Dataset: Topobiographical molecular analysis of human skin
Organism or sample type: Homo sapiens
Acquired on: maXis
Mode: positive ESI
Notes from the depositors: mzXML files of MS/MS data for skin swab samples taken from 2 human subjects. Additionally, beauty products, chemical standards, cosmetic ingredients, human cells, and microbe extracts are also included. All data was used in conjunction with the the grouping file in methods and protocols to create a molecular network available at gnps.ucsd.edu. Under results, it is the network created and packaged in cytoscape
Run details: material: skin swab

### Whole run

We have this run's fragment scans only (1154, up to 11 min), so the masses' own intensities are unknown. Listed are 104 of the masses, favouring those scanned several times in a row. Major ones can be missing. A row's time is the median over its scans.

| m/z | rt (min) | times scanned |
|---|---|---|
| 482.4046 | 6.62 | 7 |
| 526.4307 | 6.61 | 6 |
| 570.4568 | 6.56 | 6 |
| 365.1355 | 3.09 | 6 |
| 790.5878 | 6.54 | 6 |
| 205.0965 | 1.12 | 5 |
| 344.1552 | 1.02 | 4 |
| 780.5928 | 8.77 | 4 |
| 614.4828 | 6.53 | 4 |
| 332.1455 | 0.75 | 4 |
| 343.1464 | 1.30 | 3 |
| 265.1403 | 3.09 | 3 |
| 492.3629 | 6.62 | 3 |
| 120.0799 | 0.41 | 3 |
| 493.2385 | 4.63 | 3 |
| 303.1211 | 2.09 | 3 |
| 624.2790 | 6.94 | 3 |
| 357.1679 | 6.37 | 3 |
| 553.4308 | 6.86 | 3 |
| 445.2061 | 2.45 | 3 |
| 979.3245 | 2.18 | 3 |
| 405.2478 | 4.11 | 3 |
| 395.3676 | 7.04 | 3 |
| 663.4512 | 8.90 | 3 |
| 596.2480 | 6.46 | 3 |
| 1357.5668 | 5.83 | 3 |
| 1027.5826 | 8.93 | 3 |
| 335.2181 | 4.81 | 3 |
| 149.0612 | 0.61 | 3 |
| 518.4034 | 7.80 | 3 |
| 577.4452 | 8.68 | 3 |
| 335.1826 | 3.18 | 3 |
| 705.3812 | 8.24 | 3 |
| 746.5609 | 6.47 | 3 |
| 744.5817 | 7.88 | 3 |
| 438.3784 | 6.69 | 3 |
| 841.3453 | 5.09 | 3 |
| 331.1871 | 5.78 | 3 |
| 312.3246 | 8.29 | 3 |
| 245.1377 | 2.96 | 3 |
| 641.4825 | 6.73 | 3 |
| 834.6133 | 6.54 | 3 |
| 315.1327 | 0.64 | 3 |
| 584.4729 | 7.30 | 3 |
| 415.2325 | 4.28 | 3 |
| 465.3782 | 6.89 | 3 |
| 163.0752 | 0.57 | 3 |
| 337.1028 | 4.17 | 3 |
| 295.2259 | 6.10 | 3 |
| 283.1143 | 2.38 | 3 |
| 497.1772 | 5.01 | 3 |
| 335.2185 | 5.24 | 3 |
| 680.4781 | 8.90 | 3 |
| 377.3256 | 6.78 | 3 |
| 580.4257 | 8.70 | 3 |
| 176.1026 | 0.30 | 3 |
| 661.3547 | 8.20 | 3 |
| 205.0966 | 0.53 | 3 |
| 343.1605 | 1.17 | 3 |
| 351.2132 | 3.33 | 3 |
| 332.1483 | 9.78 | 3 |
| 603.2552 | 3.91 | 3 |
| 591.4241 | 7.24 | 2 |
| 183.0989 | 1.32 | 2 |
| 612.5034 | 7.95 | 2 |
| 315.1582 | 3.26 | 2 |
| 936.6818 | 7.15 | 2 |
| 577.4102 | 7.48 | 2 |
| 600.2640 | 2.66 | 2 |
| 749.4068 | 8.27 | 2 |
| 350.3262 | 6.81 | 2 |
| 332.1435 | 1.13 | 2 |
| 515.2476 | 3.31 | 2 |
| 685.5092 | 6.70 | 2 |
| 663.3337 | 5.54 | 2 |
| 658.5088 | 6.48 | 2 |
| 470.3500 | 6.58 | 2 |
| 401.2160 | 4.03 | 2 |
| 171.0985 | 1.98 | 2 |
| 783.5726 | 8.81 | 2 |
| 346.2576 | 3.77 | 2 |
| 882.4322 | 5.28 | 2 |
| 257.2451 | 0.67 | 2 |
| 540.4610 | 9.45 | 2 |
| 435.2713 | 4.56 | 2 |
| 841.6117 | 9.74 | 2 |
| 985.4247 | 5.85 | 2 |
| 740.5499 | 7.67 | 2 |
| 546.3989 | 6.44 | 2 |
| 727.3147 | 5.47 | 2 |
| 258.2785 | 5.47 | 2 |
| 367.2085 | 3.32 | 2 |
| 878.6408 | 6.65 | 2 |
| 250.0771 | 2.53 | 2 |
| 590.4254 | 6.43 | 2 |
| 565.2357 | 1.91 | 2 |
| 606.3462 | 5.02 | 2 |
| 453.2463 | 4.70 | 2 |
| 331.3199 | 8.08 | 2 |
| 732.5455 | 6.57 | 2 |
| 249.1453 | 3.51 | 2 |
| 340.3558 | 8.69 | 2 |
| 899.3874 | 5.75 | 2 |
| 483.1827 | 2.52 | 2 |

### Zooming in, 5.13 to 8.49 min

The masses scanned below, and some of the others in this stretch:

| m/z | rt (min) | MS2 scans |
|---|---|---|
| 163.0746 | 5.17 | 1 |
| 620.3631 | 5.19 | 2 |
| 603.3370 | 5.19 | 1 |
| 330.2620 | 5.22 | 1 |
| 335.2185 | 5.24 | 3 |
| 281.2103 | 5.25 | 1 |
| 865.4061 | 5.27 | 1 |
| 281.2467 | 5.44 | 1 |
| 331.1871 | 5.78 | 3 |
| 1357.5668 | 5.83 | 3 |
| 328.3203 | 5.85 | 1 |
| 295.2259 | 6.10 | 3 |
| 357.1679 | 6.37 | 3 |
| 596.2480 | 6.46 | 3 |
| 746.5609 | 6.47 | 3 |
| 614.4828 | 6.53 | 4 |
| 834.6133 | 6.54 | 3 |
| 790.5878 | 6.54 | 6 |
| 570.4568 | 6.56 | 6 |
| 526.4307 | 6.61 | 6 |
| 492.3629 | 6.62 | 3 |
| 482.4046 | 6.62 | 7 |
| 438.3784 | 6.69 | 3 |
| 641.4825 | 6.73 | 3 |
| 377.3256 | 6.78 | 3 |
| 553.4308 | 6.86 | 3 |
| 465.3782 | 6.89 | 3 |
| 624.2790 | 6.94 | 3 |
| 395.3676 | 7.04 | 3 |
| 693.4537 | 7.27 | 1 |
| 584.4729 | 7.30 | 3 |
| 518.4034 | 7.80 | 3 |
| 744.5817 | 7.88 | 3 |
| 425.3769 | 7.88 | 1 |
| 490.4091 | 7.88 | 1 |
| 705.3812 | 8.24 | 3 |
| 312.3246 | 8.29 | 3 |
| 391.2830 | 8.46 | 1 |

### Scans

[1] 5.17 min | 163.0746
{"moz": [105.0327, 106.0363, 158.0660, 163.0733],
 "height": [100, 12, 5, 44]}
Ion C10H11O2+, likely [M+H]+ of C10H10O2; structure open. Estimated probability 0.76.
Peaks:
105.0327 C7H5O+ (loss of C3H6O)
163.0733 precursor
Possible structures for C10H10O2 [M+H]+ (probability):
0.34 Allyl benzoate, C=CCOC(=O)c1ccccc1
0.05 Benzoylacetone, CC(=O)CC(=O)c1ccccc1
0.04 cyclopropyl benzoate, O=C(OC1CC1)c1ccccc1
0.57 none of these

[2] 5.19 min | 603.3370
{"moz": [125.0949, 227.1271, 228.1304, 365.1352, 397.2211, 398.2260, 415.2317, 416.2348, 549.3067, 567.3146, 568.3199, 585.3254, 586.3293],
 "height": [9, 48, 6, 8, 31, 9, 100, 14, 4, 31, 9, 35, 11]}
Tentative composition C30H51O12+.
Peaks:
125.0949 C8H13O+
227.1271 C12H19O4+
397.2211 C21H33O7+
415.2317 C21H35O8+
549.3067 C30H45O9+ (loss of 3 H2O)
567.3146 C30H47O10+ (loss of 2 H2O)
585.3254 C30H49O11+ (loss of H2O)

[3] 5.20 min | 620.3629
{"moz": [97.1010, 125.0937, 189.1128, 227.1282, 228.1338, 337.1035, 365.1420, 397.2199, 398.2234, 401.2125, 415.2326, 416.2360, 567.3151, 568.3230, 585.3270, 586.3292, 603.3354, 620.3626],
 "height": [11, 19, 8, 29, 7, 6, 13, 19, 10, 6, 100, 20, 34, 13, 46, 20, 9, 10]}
Tentative composition C30H54NO12+.
Peaks:
97.1010 C7H13+
125.0937 C8H13O+
189.1128 C9H17O4+
227.1282 C12H19O4+
337.1035 C20H17O5+
365.1420 C15H25O10+
397.2199 C21H33O7+
401.2125 C20H33O8+
415.2326 C21H35O8+
567.3151 C30H47O10+ (loss of 2 H2O + NH3)
585.3270 C30H49O11+ (loss of H2O + NH3)
603.3354 C30H51O12+ (loss of NH3)
620.3626 precursor

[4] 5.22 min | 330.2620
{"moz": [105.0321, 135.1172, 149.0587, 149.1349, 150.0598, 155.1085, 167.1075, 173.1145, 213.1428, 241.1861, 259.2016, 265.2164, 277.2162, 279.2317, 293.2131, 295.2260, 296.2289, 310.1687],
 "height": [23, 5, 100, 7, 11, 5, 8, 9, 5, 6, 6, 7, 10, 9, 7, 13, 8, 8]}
Tentative composition C18H36NO4+. Estimated probability 0.57.
Peaks:
105.0321 C7H5O+
135.1172 C10H15+
149.0587 C9H9O2+
167.1075 C10H15O2+
173.1145 C9H17O3+
259.2016 C18H27O+
265.2164 C17H29O2+
277.2162 C18H29O2+ (loss of 2 H2O + NH3)
295.2260 C18H31O3+ (loss of H2O + NH3)

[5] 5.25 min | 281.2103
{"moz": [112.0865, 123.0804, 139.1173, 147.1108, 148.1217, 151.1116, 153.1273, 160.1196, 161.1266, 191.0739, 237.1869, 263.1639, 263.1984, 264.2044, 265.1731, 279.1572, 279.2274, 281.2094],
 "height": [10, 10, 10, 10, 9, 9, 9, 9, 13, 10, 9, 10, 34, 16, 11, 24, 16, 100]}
Tentative composition C17H29O3+.

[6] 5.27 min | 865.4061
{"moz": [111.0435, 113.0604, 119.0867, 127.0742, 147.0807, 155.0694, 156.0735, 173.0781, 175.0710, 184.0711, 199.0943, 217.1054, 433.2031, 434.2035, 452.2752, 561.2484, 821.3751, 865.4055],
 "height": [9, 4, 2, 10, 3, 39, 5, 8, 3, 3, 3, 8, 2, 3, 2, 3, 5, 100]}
The ion is C40H65O20+. This ion alone may not settle the call. Estimated probability 0.90.
Peaks:
111.0435 C6H7O2+
113.0604 C6H9O2+
119.0867 C9H11+
127.0742 C7H11O2+
147.0807 C10H11O+
155.0694 C8H11O3+
173.0781 C8H13O4+
199.0943 C10H15O4+
217.1054 C10H17O5+
561.2484 C26H41O13+
821.3751 C38H61O19+ (loss of C2H4O)
865.4055 precursor

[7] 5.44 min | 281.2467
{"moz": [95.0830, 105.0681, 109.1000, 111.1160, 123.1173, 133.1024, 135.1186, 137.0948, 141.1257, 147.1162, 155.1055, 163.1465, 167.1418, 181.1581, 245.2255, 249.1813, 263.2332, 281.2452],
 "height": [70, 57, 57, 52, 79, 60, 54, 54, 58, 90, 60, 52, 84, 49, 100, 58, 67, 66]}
The ion is C18H33O2+. Estimated probability 0.98.
Peaks:
105.0681 C8H9+
109.1000 C8H13+
111.1160 C8H15+
123.1173 C9H15+
137.0948 C9H13O+
141.1257 C9H17O+
147.1162 C11H15+
155.1055 C9H15O2+
163.1465 C12H19+
167.1418 C11H19O+
181.1581 C12H21O+
245.2255 C18H29+ (loss of 2 H2O)
263.2332 C18H31O+ (loss of H2O)
281.2452 precursor

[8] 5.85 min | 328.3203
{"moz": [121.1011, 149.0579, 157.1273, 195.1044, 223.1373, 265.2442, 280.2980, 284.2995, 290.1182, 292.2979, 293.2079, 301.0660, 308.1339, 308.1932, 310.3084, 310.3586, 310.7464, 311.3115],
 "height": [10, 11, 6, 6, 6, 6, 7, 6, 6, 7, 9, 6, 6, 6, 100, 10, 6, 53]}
The ion is C20H42NO2+. Estimated probability 0.94.
Peaks:
121.1011 C9H13+
280.2980 C19H38N+ (loss of CH4O2)
292.2979 C20H38N+ (loss of 2 H2O)
310.3084 C20H40NO+ (loss of H2O)

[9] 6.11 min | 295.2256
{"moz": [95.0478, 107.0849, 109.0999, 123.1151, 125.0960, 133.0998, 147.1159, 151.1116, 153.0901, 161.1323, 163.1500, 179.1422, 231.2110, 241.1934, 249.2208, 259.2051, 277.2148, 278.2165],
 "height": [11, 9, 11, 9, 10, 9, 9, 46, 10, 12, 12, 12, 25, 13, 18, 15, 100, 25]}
The ion is C16H32NaO3+. Estimated probability 1.00.
Peaks:
107.0849 C8H11+
125.0960 C8H13O+
147.1159 C11H15+
151.1116 C10H15O+
161.1323 C12H17+
277.2148 C16H30NaO2+ (loss of H2O)

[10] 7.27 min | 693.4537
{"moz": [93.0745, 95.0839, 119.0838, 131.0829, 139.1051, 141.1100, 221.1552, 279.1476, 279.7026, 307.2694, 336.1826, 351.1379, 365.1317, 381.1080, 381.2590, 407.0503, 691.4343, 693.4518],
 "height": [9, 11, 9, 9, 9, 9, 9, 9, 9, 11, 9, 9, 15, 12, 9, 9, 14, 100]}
Tentative composition C34H70KO11+. This ion alone may not settle the call.

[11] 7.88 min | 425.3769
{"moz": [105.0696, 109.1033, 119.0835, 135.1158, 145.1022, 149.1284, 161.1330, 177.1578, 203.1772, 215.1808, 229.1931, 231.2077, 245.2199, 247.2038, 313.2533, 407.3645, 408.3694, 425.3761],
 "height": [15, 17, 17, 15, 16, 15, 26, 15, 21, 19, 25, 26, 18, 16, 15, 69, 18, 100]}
The ion is C30H49O+. Estimated probability 0.98.
Peaks:
105.0696 C8H9+
119.0835 C9H11+
135.1158 C10H15+
145.1022 C11H13+
161.1330 C12H17+
203.1772 C15H23+
229.1931 C17H25+
231.2077 C17H27+
247.2038 C17H27O+
313.2533 C22H33O+
407.3645 C30H47+ (loss of H2O)
425.3761 precursor

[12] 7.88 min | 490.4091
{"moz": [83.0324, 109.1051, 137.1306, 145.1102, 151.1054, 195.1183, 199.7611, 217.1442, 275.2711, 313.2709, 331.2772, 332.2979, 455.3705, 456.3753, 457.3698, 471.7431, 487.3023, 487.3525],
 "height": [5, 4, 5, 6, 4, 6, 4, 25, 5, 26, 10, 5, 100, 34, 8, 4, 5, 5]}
The ion is C27H56NO6+. Estimated probability 0.99. Likely class: Glycerolipids.
Peaks:
137.1306 C10H17+
313.2709 C19H37O3+
455.3705 C27H51O5+ (loss of H2O + NH3)

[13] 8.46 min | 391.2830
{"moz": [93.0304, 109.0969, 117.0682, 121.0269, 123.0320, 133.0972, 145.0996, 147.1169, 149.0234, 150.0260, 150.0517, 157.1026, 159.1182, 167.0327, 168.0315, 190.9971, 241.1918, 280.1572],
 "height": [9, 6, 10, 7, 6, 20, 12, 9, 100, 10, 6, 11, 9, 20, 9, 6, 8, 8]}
The ion is C24H39O4+. Estimated probability 0.98. Likely class: Benzene and substituted derivatives.
Peaks:
117.0682 C9H9+
121.0269 C7H5O2+
145.0996 C11H13+
147.1169 C11H15+
149.0234 C8H5O3+
167.0327 C8H7O4+
241.1918 C18H25+

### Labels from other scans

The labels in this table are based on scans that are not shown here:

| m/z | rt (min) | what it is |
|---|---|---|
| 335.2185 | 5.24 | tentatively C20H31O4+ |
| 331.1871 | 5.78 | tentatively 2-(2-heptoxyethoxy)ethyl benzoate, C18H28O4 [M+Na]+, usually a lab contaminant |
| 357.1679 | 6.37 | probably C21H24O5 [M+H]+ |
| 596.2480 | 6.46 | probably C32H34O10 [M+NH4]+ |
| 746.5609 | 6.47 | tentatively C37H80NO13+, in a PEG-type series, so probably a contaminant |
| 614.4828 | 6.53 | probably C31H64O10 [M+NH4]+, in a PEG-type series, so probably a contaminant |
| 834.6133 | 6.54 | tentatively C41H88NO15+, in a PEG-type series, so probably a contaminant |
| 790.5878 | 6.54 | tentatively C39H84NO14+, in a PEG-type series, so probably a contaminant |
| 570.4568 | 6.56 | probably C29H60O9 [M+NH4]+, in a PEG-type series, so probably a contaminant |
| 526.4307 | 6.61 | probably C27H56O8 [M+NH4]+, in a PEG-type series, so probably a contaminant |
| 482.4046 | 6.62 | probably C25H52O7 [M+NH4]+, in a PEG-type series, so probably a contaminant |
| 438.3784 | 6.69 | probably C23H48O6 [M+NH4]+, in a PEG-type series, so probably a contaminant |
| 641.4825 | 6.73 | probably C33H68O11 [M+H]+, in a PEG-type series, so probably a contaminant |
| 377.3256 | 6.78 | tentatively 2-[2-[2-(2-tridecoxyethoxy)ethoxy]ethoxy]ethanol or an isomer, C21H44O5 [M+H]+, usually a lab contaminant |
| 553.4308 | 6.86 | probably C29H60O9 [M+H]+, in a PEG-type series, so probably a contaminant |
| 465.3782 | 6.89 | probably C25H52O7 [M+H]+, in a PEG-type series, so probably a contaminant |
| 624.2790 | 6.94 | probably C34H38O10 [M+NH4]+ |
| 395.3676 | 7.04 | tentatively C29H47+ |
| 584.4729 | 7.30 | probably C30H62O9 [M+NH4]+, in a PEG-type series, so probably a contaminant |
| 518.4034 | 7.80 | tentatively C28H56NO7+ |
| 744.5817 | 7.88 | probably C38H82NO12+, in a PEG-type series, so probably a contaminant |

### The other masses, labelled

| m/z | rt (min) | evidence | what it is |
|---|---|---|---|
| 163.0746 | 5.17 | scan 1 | probably C10H10O2 [M+H]+ |
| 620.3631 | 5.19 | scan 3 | tentatively C30H54NO12+ |
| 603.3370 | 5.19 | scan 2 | tentatively C30H51O12+ |
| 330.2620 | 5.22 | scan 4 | tentatively C18H36NO4+ |
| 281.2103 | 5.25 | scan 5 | tentatively C17H29O3+ |
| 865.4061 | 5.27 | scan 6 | probably C40H65O20+ |
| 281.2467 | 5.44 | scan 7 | C18H33O2+ |
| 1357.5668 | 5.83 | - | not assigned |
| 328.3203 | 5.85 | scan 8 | C20H42NO2+ |
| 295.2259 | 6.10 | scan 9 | C16H32NaO3+ |
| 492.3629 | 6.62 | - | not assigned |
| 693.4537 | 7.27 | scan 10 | tentatively C34H70KO11+ |
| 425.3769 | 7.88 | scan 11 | C30H49O+ |
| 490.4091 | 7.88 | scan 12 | C27H56NO6+ |
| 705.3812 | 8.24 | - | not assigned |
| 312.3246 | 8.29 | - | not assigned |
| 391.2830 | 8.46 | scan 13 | C24H39O4+ |